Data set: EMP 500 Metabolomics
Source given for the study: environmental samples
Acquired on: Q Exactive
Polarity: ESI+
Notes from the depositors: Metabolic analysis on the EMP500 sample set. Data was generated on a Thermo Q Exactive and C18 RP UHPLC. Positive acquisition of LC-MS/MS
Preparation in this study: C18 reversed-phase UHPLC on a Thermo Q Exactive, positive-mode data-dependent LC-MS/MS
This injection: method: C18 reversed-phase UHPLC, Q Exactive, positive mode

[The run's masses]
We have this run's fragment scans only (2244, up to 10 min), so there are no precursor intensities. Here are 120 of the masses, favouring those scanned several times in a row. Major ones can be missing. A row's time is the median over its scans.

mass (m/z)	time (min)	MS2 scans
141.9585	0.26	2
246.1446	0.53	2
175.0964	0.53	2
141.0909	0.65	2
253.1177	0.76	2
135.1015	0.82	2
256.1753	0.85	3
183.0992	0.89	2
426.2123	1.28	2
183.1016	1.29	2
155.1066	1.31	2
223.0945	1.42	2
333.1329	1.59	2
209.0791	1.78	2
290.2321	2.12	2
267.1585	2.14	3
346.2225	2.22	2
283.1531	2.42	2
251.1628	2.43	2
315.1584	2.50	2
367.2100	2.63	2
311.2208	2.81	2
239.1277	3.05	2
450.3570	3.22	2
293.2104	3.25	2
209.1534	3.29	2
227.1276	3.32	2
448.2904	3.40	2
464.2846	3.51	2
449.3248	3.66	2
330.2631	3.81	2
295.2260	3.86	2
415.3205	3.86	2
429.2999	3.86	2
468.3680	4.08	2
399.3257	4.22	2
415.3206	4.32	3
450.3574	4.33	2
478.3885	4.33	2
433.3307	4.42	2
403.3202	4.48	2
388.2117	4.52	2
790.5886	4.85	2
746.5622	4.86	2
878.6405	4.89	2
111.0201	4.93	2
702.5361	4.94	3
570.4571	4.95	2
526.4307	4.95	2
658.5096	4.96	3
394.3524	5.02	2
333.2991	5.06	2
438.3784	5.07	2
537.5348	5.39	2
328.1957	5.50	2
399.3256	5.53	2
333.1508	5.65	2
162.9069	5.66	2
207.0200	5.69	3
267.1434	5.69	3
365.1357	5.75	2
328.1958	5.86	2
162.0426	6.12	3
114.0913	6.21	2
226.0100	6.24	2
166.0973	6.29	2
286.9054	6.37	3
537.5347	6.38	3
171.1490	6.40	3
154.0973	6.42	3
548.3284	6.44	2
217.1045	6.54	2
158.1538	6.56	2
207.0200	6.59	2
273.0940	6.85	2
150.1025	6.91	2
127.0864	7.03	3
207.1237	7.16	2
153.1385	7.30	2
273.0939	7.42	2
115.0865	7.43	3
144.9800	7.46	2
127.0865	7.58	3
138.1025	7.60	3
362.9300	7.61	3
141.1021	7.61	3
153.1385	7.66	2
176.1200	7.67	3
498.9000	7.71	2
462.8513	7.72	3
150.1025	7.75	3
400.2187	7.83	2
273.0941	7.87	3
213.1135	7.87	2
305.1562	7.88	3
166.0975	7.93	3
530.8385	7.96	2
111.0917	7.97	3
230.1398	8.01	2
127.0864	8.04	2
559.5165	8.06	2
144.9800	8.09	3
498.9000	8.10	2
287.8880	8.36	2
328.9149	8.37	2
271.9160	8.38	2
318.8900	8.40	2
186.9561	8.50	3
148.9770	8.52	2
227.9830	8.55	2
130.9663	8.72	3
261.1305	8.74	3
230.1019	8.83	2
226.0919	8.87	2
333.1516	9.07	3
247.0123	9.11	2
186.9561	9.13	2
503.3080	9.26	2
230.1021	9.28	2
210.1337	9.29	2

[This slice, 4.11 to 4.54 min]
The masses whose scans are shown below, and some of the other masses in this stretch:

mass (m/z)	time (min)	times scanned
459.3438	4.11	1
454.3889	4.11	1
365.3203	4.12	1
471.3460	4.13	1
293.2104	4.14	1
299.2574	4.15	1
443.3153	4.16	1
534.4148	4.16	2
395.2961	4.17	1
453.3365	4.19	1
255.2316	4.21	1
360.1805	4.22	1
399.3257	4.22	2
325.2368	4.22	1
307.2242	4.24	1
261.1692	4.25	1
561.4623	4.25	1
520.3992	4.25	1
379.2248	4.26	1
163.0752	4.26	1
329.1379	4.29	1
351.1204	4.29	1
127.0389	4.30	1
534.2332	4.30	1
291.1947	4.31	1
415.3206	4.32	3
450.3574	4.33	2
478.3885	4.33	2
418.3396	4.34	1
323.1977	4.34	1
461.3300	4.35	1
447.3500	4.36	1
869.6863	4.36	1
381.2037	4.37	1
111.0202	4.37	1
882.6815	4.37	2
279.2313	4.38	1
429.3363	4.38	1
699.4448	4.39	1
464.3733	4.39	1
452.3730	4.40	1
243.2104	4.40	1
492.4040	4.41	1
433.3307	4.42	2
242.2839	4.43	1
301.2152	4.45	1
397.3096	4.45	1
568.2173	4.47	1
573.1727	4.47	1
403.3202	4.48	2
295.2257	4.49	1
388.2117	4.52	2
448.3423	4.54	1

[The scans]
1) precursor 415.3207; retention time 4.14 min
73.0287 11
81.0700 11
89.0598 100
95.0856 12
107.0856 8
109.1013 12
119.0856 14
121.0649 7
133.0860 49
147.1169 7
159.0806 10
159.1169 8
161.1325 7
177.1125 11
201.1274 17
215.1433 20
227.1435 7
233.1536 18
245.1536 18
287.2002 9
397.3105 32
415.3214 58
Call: Composition C27H43O3+; not identified further. Class: Steroids and steroid derivatives.

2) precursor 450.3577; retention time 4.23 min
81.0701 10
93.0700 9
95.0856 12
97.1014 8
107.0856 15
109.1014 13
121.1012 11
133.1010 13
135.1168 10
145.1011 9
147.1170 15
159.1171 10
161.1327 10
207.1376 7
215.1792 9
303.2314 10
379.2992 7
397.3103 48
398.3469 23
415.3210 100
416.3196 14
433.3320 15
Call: Composition C27H48NO4+; not identified further. Class: Steroids and steroid derivatives.

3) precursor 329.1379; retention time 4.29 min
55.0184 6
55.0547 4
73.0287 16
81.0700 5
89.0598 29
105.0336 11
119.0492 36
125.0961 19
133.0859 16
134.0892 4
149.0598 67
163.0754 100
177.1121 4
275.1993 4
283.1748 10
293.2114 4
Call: C19H21O5+; most likely C19H20O5 as [M+H]+. No structure assigned.

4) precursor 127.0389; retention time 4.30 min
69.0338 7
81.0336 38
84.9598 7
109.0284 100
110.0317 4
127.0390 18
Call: Composition C6H7O3+; not identified further.

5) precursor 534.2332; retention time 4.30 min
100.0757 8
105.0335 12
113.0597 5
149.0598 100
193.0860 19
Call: C27H36NO10+; most likely C27H32O10 as [M+NH4]+. No structure assigned. Class: Benzene and substituted derivatives.
Possible structures for C27H32O10 [M+NH4]+ (probability): O=C(CCCC(=O)OCCOCCOC(=O)c1ccccc1)OCCOCCOC(=O)c1ccccc1 (in silico), p=20%; something else, p=80%

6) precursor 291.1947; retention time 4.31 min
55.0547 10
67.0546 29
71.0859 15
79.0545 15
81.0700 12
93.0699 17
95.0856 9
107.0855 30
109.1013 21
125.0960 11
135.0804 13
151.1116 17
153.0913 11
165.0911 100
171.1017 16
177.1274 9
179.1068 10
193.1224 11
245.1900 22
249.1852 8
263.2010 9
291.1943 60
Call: Assigned ions: 165.0911 C10H13O2+, 107.0855 C8H11+, 67.0546 C5H7+. Composition C18H27O3+; not identified further.

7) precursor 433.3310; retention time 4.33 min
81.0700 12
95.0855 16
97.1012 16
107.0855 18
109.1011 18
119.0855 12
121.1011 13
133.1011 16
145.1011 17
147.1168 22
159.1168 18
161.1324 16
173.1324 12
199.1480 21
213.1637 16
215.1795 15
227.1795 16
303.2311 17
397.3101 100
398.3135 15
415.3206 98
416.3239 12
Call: Composition C27H45O4+; not identified further. Class: Steroids and steroid derivatives.

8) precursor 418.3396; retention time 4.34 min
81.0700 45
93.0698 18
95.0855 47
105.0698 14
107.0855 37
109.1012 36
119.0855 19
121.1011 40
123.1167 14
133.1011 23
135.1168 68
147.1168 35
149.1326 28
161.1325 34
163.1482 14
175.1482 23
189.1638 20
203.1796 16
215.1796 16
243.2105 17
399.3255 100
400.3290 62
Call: Neutral losses: H2O to 400.3290. Fragments with one fitting formula: 135.1168 C10H15+, 121.1011 C9H13+, 107.0855 C8H11+, 95.0855 C7H11+, 81.0700 C6H9+.

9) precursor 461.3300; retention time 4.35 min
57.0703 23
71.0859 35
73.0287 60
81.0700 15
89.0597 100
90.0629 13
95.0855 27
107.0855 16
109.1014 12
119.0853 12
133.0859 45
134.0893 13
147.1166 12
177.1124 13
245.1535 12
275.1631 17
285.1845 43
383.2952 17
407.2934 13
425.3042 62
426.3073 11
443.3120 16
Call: Fragments with one fitting formula: 133.0859 C6H13O3+, 95.0855 C7H11+, 89.0597 C4H9O2+, 73.0287 C3H5O2+, 71.0859 C5H11+. Possible markers: 133.0859 (polyethylene glycol unit), 89.0597 (polyethylene glycol unit).

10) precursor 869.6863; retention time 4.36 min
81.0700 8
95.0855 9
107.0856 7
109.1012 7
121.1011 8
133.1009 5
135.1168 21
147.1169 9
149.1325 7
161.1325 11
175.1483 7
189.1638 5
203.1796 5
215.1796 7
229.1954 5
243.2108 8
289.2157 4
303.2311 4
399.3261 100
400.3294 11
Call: Best ion formula, uncertain: C54H93O8+. Class: Steroids and steroid derivatives.

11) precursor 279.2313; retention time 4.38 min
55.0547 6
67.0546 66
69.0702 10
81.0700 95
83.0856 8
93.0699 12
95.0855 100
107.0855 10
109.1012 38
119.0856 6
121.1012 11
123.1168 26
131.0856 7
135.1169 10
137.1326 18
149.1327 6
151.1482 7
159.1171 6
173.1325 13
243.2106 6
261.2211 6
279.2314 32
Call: Composition C18H31O2+; not identified further. Class: Fatty Acyls.

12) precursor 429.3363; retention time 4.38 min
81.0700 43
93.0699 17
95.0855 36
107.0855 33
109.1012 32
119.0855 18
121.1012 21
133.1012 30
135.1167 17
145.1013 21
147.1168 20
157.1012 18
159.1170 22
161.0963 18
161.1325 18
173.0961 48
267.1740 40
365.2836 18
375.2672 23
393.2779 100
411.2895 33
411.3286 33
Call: Composition C28H45O3+; not identified further.

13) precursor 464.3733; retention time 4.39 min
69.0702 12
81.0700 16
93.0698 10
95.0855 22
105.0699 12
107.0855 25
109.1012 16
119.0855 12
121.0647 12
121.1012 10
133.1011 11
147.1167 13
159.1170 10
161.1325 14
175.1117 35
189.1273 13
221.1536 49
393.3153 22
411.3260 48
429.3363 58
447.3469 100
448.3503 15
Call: Best ion formula, uncertain: C28H50NO4+. Class: Steroids and steroid derivatives.

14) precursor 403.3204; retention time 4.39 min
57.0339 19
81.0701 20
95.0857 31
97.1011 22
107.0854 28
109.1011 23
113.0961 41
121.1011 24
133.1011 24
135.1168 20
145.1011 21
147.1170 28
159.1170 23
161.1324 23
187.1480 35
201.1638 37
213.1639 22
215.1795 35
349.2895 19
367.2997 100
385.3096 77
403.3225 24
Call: Composition C26H43O3+; not identified further. Class: Steroids and steroid derivatives.

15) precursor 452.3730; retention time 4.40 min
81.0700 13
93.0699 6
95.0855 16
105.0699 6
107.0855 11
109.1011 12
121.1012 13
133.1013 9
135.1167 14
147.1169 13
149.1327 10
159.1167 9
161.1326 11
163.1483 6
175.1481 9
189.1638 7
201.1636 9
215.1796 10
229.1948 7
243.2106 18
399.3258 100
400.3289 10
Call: C27H50NO4+; most likely C27H46O4 as [M+NH4]+. No structure assigned. Class: Steroids and steroid derivatives.
Possible structures for C27H46O4 [M+NH4]+ (probability): 3beta,7beta-Dihydroxy-5beta-cholestan-26-oic acid, CC(CCCC(C)C1CCC2C3C(O)CC4CC(O)CCC4(C)C3CCC12C)C(=O)O, p=29%; 3beta,12alpha-Dihydroxy-5beta-cholestan-26-oic acid, CC(CCCC(C)C1CCC2C3CCC4CC(O)CCC4(C)C3CC(O)C12C)C(=O)O, p=10%; something else, p=61%

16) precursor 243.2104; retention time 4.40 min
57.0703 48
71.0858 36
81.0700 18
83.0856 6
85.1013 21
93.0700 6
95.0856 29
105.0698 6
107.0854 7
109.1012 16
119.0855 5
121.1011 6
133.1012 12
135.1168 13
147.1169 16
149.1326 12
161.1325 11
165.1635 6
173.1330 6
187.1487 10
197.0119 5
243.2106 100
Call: Assigned product ions: 109.1012 C8H13+, 95.0856 C7H11+, 85.1013 C6H13+, 81.0700 C6H9+, 71.0858 C5H11+, 57.0703 C4H9+. Composition C18H27+; not identified further.

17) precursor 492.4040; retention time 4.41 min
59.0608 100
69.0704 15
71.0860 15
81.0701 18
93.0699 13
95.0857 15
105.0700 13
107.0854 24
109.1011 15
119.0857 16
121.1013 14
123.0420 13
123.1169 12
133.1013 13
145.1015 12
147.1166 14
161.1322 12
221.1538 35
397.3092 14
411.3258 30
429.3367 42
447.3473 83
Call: Best ion formula, uncertain: C30H54NO4+. This spectrum alone may not be enough to confirm it.

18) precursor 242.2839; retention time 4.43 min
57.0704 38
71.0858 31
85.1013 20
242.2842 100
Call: Composition C16H36N+; not identified further. Class: Organonitrogen compounds.

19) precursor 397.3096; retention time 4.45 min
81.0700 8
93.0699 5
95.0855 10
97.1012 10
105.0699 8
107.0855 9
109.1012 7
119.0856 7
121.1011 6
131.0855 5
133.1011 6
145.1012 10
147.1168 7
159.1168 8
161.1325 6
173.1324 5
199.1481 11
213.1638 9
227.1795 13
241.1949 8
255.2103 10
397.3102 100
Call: Assigned product ions: 227.1795 C17H23+, 199.1481 C15H19+, 145.1012 C11H13+. Composition C27H41O2+; not identified further. Class: Steroids and steroid derivatives.

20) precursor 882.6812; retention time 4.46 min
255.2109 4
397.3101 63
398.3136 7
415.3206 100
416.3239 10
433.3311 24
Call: Best ion formula, uncertain: C54H92NO8+. This ion alone may not settle the call.

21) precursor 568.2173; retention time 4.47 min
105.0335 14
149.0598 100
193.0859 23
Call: C30H34NO10+; most likely C30H30O10 as [M+NH4]+. No structure assigned.
Possible structures for C30H30O10 [M+NH4]+ (probability): O=C(OCCOCCOC(=O)c1ccccc1C(=O)OCCOCCOC(=O)c1ccccc1)c1ccccc1 (in silico), p=19%; something else, p=81%

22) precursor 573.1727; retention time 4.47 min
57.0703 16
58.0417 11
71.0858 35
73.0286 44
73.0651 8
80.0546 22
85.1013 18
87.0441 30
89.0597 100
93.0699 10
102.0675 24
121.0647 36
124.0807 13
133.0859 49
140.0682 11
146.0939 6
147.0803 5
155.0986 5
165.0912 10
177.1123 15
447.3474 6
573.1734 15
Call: Elutes with scan 21, and together they fit one molecule, C30H30O10, as [M+NH4]+ there and [M+Na]+ here. The ion is then C30H30NaO10+.

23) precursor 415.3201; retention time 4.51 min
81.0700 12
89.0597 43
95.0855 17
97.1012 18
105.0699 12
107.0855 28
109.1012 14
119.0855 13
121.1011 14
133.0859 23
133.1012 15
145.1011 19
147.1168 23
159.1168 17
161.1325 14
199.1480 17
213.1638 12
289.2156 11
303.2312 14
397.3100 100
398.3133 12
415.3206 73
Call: Composition C27H43O3+; not identified further. Class: Steroids and steroid derivatives.

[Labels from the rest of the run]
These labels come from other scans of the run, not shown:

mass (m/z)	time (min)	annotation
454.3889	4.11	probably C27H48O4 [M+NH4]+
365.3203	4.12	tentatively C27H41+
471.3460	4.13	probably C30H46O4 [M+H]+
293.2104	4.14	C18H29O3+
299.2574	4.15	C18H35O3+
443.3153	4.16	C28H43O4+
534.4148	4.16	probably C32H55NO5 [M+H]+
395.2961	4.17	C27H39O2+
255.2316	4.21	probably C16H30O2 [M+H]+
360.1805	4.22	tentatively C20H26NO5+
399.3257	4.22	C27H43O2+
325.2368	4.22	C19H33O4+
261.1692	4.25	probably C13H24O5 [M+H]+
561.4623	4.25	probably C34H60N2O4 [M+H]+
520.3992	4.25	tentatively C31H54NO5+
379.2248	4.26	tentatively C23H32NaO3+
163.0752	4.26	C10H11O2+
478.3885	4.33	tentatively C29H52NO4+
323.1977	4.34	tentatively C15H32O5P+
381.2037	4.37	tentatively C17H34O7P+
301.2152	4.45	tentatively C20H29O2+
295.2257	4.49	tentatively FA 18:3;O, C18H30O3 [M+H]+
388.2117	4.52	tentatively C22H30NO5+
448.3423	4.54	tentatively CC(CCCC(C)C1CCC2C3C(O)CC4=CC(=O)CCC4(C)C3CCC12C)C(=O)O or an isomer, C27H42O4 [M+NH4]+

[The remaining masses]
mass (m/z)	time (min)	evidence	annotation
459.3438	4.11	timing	probably [M+Na]+ of the molecule that gives 454.3889 (C27H48O4)
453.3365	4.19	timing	probably [M+H-H2O]+ of the molecule that gives 471.3460 (C30H46O4)
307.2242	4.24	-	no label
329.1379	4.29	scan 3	probably C19H20O5 [M+H]+
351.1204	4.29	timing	probably [M+Na]+ of the molecule that gives 329.1379 (C19H20O5)
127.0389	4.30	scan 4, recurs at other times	C6H7O3+ (perhaps background, or a peak's tail)
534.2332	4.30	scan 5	probably C27H32O10 [M+NH4]+
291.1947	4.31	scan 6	C18H27O3+
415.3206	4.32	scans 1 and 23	C27H43O3+
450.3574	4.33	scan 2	C27H48NO4+
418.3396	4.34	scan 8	no label
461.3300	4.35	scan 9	no label
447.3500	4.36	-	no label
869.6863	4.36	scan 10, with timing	probably [2M+H]+ of the molecule that gives 452.3730 (C27H46O4)
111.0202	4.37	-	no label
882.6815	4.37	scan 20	tentatively C54H92NO8+
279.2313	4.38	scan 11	C18H31O2+
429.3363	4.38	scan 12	C28H45O3+
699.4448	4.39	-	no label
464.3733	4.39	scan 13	tentatively C28H50NO4+
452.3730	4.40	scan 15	probably C27H46O4 [M+NH4]+
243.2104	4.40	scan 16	C18H27+
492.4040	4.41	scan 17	tentatively C30H54NO4+
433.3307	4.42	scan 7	C27H45O4+
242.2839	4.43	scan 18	C16H36N+
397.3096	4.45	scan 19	C27H41O2+
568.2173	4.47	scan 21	probably C30H30O10 [M+NH4]+
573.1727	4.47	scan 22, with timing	probably [M+Na]+ of the molecule that gives 568.2173 (C30H30O10)
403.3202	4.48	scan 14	C26H43O3+

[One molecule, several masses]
- At 4.11 min, 2 masses probably come from one molecule, C27H48O4: 454.3889 [M+NH4]+ and 459.3438 [M+Na]+.
- At 4.13 min, 2 masses probably come from one molecule, C30H46O4: 471.3460 [M+H]+ and 453.3365 [M+H-H2O]+.
- At 4.29 min, 2 masses probably come from one molecule, C19H20O5: 329.1379 [M+H]+ and 351.1204 [M+Na]+.
- At 4.40 min, 2 masses probably come from one molecule, C27H46O4: 452.3730 [M+NH4]+ and 869.6863 [2M+H]+.
- At 4.47 min, 2 masses probably come from one molecule, C30H30O10: 568.2173 [M+NH4]+ and 573.1727 [M+Na]+.